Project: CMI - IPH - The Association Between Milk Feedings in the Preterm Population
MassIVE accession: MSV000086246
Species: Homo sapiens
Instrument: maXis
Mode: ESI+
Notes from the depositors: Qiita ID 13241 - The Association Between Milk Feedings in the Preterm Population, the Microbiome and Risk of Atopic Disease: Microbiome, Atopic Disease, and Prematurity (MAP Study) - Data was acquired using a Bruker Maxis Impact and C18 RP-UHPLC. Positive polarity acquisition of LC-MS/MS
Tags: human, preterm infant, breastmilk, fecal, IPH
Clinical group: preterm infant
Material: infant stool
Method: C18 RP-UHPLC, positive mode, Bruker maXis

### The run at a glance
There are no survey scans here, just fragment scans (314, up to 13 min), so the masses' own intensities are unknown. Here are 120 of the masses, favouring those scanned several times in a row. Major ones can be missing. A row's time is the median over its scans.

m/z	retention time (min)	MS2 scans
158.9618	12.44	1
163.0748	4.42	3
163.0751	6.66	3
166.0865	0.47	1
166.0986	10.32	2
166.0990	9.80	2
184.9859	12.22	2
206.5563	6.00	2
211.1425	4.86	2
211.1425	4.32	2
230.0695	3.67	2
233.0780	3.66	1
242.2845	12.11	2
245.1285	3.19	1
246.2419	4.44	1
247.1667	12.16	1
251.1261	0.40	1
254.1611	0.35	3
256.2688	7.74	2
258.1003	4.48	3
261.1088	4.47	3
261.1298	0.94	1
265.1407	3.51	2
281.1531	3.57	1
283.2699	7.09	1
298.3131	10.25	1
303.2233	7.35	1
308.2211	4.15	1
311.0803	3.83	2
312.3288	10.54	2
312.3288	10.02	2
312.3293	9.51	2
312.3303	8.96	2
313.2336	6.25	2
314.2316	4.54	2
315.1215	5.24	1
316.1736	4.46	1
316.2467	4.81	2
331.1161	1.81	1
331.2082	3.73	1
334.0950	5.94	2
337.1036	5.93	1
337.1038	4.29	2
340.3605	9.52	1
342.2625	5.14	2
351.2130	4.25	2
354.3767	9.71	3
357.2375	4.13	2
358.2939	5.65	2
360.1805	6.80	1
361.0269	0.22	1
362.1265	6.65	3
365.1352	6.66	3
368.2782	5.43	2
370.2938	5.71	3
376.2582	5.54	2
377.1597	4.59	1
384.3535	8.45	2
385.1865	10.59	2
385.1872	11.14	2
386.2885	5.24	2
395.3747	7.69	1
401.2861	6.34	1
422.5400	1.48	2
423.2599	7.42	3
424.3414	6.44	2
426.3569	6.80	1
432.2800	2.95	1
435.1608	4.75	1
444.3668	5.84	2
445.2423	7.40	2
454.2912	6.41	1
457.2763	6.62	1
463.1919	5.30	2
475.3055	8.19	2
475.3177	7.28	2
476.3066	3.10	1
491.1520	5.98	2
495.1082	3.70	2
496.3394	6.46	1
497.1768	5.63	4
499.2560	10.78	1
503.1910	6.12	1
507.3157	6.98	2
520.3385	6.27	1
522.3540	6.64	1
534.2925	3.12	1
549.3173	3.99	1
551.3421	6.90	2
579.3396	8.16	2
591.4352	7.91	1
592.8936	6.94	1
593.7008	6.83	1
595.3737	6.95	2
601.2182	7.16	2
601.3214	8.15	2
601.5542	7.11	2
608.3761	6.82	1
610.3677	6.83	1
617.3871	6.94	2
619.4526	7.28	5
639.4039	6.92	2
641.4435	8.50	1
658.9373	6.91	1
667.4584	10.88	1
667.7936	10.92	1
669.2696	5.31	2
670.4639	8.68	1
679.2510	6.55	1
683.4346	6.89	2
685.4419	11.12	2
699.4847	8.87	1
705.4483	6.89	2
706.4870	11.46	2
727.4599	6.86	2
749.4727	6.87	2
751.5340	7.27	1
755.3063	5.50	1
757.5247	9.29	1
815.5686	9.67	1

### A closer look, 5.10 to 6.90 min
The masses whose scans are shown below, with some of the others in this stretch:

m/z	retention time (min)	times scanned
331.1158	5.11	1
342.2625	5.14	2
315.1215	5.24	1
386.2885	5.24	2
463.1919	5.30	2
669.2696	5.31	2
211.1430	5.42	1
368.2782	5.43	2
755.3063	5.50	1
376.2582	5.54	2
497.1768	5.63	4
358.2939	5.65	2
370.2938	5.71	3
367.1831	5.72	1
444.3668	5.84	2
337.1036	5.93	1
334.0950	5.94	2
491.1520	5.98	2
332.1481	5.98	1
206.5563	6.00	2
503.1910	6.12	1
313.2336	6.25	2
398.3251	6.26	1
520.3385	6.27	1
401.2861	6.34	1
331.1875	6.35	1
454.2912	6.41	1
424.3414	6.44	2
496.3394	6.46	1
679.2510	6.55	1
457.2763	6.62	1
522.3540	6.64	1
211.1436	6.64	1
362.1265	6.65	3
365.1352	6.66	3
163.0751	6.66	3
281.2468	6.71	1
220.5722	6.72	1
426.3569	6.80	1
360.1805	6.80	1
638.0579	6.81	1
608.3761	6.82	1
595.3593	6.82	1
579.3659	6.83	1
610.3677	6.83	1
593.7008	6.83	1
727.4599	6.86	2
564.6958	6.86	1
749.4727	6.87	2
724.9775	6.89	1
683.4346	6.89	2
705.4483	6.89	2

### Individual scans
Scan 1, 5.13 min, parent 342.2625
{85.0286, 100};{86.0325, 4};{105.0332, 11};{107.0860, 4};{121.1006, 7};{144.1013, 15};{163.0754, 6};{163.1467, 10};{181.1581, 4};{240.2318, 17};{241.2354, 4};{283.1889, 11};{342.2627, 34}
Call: Level 3: CAR 12:1 | C19H35NO4 | [M+H]+.

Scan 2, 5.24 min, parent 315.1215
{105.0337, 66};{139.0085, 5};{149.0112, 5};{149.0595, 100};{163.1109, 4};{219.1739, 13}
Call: [M+H]+ of C18H18O5, probably Diethylene glycol dibenzoate, O=C(OCCOCCOC(=O)c1ccccc1)c1ccccc1. (p = 0.82).
Possible structures for C18H18O5 [M+H]+ (probability):
- Diethylene glycol dibenzoate, O=C(OCCOCCOC(=O)c1ccccc1)c1ccccc1 0.82
- not listed 0.18

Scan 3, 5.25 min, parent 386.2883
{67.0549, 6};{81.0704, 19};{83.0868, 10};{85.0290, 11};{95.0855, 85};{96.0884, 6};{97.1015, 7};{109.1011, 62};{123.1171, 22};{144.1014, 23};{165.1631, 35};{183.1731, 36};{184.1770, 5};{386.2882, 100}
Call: Ion C21H40NO5+, likely [M+H]+ of C21H39NO5; structure open. (p = 0.85)

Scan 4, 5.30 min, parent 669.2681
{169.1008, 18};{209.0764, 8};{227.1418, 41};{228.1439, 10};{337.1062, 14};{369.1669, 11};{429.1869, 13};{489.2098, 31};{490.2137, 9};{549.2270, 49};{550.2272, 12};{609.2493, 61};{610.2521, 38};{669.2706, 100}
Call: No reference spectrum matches. No confident formula. Precursor loses C2H4O2 to 609.2493. By mass alone: 169.1008 C13H13+.

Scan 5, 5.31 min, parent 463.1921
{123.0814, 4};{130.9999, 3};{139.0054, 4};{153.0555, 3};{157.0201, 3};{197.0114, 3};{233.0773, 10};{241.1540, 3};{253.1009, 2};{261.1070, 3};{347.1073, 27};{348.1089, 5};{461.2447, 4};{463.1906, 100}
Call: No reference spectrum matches. No confident formula. By mass alone: 153.0555 C8H9O3+, 123.0814 C8H11O+.

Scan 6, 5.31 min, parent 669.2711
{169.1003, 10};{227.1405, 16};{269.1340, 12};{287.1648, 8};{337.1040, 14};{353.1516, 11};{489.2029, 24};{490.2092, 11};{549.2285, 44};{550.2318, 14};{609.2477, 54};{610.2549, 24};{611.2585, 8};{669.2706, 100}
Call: Best ion formula, uncertain: C30H46NaO15+. A better scan would help confirm this.

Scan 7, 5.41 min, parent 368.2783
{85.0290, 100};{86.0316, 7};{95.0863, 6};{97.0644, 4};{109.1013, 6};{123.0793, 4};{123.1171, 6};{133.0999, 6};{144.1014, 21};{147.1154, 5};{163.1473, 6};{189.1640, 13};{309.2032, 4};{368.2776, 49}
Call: Composition C21H38NO4+; not identified further. (p = 1.00) Class: Fatty Acyls.

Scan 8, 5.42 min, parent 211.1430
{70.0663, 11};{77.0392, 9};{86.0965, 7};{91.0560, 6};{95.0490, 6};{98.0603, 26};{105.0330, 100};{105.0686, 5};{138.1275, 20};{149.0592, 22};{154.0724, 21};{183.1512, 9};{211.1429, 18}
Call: Best ion formula, uncertain: C11H19N2O2+. (p = 0.75)

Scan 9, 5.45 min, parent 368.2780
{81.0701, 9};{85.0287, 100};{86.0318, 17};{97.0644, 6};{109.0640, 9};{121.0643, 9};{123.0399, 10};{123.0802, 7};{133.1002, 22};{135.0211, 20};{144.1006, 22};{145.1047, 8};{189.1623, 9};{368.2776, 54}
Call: Composition C21H38NO4+; not identified further. (p = 0.97) Class: Fatty Acyls. A better scan would help confirm this.

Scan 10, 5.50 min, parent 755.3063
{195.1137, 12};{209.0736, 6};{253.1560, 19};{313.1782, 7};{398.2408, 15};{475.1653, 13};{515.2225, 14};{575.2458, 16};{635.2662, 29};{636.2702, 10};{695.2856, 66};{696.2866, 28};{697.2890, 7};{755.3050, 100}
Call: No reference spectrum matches. No confident formula. Precursor loses C2H4O2 to 695.2856, C6H12O6 to 575.2458.

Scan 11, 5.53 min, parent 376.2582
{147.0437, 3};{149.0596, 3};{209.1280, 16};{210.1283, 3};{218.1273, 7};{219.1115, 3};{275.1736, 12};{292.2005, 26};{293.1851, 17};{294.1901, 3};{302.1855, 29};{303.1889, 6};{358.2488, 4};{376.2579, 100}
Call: Tentatively CC(C)(C)C(=O)Nc1cc(NC(=O)C(C)(C)C)cc(NC(=O)C(C)(C)C)c1 (C21H33N3O3, [M+H]+). (p = 0.70). Class: Benzene and substituted derivatives.
Possible structures for C21H33N3O3 [M+H]+ (probability):
- CC(C)(C)C(=O)Nc1cc(NC(=O)C(C)(C)C)cc(NC(=O)C(C)(C)C)c1 0.70
- not listed 0.30

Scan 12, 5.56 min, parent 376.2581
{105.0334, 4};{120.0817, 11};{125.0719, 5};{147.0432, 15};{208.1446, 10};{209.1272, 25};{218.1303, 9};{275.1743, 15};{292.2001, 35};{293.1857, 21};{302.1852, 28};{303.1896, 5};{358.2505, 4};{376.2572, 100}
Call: Composition C21H34N3O3+; not identified further. (p = 0.94) Class: Benzene and substituted derivatives.

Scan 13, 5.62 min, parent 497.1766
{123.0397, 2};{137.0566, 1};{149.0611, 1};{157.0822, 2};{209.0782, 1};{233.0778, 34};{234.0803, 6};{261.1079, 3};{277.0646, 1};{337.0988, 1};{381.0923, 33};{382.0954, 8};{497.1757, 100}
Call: Composition C25H30NaO9+; not identified further. A better scan would help confirm this.

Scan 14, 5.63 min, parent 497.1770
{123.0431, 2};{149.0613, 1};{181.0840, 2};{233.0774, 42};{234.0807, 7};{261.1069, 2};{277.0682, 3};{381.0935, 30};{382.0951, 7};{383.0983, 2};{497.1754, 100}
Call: Ion C25H30NaO9+, likely [M+Na]+ of C25H30O9; structure open. (p = 0.91) Class: Benzene and substituted derivatives.

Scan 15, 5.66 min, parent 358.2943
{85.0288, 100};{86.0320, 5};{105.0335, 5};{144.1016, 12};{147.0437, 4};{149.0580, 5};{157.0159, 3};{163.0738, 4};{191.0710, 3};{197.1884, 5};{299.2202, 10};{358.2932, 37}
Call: [M+H]+ of CAR 13:0, C20H39NO4 (rule-based lipid annotation). The spectrum gives chain length, not branching or attachment site.

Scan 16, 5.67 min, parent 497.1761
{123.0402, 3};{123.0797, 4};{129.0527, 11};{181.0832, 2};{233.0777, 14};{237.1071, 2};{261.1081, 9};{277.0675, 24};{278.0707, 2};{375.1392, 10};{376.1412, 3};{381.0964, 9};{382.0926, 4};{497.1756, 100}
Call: Ion C25H30NaO9+, likely [M+Na]+ of C25H30O9; structure open. (p = 0.88) Class: Benzene and substituted derivatives.

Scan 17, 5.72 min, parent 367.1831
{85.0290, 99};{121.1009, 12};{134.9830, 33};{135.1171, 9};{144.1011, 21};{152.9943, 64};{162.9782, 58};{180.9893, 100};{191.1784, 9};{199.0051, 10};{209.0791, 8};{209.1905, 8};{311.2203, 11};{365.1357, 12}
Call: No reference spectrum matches. No confident formula. By mass alone: 135.1171 C10H15+, 121.1009 C9H13+, 85.0290 C4H5O2+.

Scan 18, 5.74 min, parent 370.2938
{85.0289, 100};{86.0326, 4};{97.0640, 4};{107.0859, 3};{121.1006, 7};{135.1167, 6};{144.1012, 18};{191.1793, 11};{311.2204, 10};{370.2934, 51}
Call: Level 3: CAR 14:1 | C21H39NO4 | [M+H]+.

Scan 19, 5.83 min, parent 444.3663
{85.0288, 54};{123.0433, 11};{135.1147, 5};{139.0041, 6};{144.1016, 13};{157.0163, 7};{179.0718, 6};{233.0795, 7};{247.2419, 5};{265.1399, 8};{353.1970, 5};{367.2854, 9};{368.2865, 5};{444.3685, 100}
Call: Level 3: CAR 18:0;O | C25H49NO5 | [M+H]+.

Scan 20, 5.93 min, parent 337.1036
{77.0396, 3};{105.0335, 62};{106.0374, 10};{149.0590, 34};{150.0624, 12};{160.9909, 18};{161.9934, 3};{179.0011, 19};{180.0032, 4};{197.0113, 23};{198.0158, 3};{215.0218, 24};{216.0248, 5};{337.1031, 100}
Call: [M+Na]+ of C18H18O5, probably Diethylene glycol dibenzoate, O=C(OCCOCCOC(=O)c1ccccc1)c1ccccc1.

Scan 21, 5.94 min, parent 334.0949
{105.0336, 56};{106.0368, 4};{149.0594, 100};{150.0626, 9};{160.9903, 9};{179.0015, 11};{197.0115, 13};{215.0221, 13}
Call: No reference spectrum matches. Ranked ion formulas (unconfirmed): C16H17ClN3O3+ 0.21.

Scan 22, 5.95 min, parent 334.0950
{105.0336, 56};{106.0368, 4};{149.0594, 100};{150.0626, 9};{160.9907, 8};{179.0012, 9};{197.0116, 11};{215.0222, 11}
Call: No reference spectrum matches. Ranked ion formulas (unconfirmed): C16H17ClN3O3+ 0.21.

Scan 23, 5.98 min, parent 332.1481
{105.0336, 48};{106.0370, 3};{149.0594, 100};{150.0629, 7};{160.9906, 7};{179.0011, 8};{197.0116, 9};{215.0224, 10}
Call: Comes out with scan 20, and the two masses fit one molecule, C18H18O5, as [M+Na]+ there and [M+NH4]+ here. [M+NH4]+ of C18H18O5; probably Diethylene glycol dibenzoate, O=C(OCCOCCOC(=O)c1ccccc1)c1ccccc1 or a near isomer. (p = 0.86). Class: Benzene and substituted derivatives.
Possible structures for C18H18O5 [M+NH4]+ (probability):
- Diethylene glycol dibenzoate, O=C(OCCOCCOC(=O)c1ccccc1)c1ccccc1 0.47
- not listed 0.53

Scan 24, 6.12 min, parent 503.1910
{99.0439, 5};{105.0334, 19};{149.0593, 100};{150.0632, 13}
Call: Composition C26H31O10+; not identified further. (p = 0.99) Class: Benzene and substituted derivatives.

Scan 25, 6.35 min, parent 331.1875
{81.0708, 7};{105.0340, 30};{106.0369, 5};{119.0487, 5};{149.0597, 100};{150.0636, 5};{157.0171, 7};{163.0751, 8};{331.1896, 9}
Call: Tentatively 2-(2-heptoxyethoxy)ethyl benzoate, CCCCCCCOCCOCCOC(=O)c1ccccc1 (C18H28O4, [M+Na]+). (p = 0.58).
Possible structures for C18H28O4 [M+Na]+ (probability):
- 2-(2-heptoxyethoxy)ethyl benzoate, CCCCCCCOCCOCCOC(=O)c1ccccc1 0.58
- not listed 0.42

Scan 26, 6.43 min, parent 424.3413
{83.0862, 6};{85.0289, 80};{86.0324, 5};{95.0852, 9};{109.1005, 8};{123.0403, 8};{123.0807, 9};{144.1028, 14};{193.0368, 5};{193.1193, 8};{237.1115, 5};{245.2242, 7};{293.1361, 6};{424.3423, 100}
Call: Composition C25H46NO4+; not identified further. (p = 1.00) Class: Fatty Acyls.

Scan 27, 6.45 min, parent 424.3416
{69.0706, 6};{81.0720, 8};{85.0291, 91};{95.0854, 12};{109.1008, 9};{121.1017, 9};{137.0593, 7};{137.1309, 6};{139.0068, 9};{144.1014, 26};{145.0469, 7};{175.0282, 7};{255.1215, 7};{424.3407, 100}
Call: Composition C25H46NO4+; not identified further. (p = 1.00) Class: Fatty Acyls.

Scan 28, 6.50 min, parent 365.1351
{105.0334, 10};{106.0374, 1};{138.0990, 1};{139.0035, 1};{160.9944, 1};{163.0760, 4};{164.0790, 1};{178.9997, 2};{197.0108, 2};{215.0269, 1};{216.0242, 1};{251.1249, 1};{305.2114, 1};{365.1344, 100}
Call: Tentatively Di(propylene glycol) dibenzoate, CC(COCC(C)OC(=O)c1ccccc1)OC(=O)c1ccccc1 (C20H22O5, [M+Na]+). (p = 0.53). Class: Benzene and substituted derivatives.
Possible structures for C20H22O5 [M+Na]+ (probability):
- Di(propylene glycol) dibenzoate, CC(COCC(C)OC(=O)c1ccccc1)OC(=O)c1ccccc1 0.53
- 2-(2-benzoyloxypropoxy)propyl benzoate, CC(COC(=O)c1ccccc1)OCC(C)OC(=O)c1ccccc1 0.16
- 2-(1-benzoyloxypropan-2-yloxy)propyl benzoate, CC(COC(=O)c1ccccc1)OC(C)COC(=O)c1ccccc1 0.07
- not listed 0.24

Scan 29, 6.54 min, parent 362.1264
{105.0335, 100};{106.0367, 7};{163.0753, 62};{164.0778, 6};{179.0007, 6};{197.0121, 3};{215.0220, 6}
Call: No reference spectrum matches. Ranked ion formulas (unconfirmed): C18H21ClN3O3+ 0.18.

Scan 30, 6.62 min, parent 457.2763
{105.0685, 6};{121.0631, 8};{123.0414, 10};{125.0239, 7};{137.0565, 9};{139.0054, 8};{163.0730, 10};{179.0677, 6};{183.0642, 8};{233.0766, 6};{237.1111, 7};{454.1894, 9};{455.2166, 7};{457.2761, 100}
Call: Tentatively Bis[2-(2-butoxyethoxy)ethyl] hexandioate, CCCCOCCOCCOC(=O)CCCCC(=O)OCCOCCOCCCC or a related isomer (C22H42O8, [M+Na]+). A better scan would help confirm this. (p = 0.60).
Possible structures for C22H42O8 [M+Na]+ (probability):
- Bis[2-(2-butoxyethoxy)ethyl] hexandioate, CCCCOCCOCCOC(=O)CCCCC(=O)OCCOCCOCCCC 0.21
- bis[2-(2-butoxyethoxy)ethyl] 2,3-dimethylbutanedioate, CCCCOCCOCCOC(=O)C(C)C(C)C(=O)OCCOCCOCCCC 0.05
- bis[2-(2-butoxyethoxy)ethyl] 3-methylpentanedioate, CCCCOCCOCCOC(=O)CC(C)CC(=O)OCCOCCOCCCC 0.05
- not listed 0.69

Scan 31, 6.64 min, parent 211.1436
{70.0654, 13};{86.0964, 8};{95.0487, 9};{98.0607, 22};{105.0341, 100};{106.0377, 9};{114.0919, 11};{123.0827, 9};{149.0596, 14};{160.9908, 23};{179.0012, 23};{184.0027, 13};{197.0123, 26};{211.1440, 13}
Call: Best ion formula, uncertain: C11H19N2O2+. (p = 0.83)

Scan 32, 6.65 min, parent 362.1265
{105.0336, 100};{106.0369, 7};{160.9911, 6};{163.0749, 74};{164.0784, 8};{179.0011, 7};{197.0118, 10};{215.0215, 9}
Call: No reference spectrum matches. Ranked ion formulas (unconfirmed): C17H21N3O4P+ 0.09.

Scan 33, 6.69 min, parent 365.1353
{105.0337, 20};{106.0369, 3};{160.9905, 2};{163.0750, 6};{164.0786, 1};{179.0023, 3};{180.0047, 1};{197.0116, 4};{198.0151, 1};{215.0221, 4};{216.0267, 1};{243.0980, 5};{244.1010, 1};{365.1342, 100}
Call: Tentatively Di(propylene glycol) dibenzoate, CC(COCC(C)OC(=O)c1ccccc1)OC(=O)c1ccccc1 (C20H22O5, [M+Na]+). (p = 0.55). Class: Benzene and substituted derivatives.
Possible structures for C20H22O5 [M+Na]+ (probability):
- Di(propylene glycol) dibenzoate, CC(COCC(C)OC(=O)c1ccccc1)OC(=O)c1ccccc1 0.55
- 2-(2-benzoyloxypropoxy)propyl benzoate, CC(COC(=O)c1ccccc1)OCC(C)OC(=O)c1ccccc1 0.16
- 2-(1-benzoyloxypropan-2-yloxy)propyl benzoate, CC(COC(=O)c1ccccc1)OC(C)COC(=O)c1ccccc1 0.07
- not listed 0.22

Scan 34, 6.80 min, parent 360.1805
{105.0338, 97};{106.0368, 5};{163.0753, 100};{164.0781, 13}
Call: Tentatively Di(propylene glycol) dibenzoate, CC(COCC(C)OC(=O)c1ccccc1)OC(=O)c1ccccc1 (C20H22O5, [M+NH4]+). (p = 0.63). Class: Benzene and substituted derivatives.
Possible structures for C20H22O5 [M+NH4]+ (probability):
- Di(propylene glycol) dibenzoate, CC(COCC(C)OC(=O)c1ccccc1)OC(=O)c1ccccc1 0.63
- 2-(2-benzoyloxypropoxy)propyl benzoate, CC(COC(=O)c1ccccc1)OCC(C)OC(=O)c1ccccc1 0.14
- 2-(1-benzoyloxypropan-2-yloxy)propyl benzoate, CC(COC(=O)c1ccccc1)OC(C)COC(=O)c1ccccc1 0.06
- 3-(3-benzoyloxypropoxy)propyl benzoate, O=C(OCCCOCCCOC(=O)c1ccccc1)c1ccccc1 0.04
- not listed 0.13

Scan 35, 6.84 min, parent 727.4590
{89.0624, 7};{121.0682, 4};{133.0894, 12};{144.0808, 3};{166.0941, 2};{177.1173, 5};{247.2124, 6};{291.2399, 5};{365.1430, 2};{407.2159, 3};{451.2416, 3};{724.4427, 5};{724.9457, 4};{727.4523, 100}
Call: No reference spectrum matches. No confident formula. By mass alone: 144.0808 C10H10N+.

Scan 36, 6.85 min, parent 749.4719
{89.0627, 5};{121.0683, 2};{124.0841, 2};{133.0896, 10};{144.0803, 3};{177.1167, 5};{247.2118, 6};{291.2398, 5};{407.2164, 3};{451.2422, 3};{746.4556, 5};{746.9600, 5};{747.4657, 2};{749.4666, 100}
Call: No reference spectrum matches. No confident formula. By mass alone: 144.0803 C10H10N+.

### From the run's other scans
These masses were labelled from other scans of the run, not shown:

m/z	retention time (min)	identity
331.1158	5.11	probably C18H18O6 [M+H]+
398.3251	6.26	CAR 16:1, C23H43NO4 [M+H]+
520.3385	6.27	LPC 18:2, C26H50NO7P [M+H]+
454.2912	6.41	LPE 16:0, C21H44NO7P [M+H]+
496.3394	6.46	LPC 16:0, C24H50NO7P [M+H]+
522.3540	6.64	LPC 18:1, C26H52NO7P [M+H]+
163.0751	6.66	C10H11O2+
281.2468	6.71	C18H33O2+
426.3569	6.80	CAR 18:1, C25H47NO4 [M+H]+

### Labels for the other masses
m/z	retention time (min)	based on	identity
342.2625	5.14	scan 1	CAR 12:1, C19H35NO4 [M+H]+
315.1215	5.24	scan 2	likely Diethylene glycol dibenzoate, C18H18O5 [M+H]+, usually a lab contaminant
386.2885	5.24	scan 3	probably C21H39NO5 [M+H]+
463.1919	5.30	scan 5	unknown
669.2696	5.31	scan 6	tentatively C30H46NaO15+
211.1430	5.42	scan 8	tentatively C11H19N2O2+
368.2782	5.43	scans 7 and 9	C21H38NO4+
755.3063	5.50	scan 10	unknown
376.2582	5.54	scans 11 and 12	tentatively CC(C)(C)C(=O)Nc1cc(NC(=O)C(C)(C)C)cc(NC(=O)C(C)(C)C)c1, C21H33N3O3 [M+H]+, usually a lab contaminant
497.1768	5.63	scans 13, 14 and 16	probably C25H30O9 [M+Na]+
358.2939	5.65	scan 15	CAR 13:0, C20H39NO4 [M+H]+
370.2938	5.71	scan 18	CAR 14:1, C21H39NO4 [M+H]+
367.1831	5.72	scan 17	unknown
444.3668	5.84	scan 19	CAR 18:0;O, C25H49NO5 [M+H]+
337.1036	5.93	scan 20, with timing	probably [M+Na]+ of the molecule that gives 332.1481 (likely Diethylene glycol dibenzoate or an isomer), usually a lab contaminant
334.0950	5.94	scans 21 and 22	unknown
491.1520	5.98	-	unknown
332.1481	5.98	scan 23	likely Diethylene glycol dibenzoate or an isomer, C18H18O5 [M+NH4]+, usually a lab contaminant
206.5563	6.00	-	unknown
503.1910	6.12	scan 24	C26H31O10+
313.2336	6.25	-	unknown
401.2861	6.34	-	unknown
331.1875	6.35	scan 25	tentatively 2-(2-heptoxyethoxy)ethyl benzoate, C18H28O4 [M+Na]+, usually a lab contaminant
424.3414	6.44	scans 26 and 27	C25H46NO4+
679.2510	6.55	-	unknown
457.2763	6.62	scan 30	tentatively Bis[2-(2-butoxyethoxy)ethyl] hexandioate or an isomer, C22H42O8 [M+Na]+, usually a lab contaminant
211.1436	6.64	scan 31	tentatively C11H19N2O2+
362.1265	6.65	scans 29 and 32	unknown
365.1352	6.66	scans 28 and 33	tentatively Di(propylene glycol) dibenzoate, C20H22O5 [M+Na]+, usually a lab contaminant
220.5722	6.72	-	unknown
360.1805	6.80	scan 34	tentatively Di(propylene glycol) dibenzoate, C20H22O5 [M+NH4]+, usually a lab contaminant
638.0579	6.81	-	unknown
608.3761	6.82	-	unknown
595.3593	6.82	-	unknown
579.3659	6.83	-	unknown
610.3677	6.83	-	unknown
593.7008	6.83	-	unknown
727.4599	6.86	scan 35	unknown
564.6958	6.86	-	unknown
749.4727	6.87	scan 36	unknown
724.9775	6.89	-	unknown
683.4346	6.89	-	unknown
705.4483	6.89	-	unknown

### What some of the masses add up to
- At 5.98 min, 2 masses probably come from one molecule, likely Diethylene glycol dibenzoate or an isomer (C18H18O5), usually a lab contaminant: 332.1481 [M+NH4]+ and 337.1036 [M+Na]+.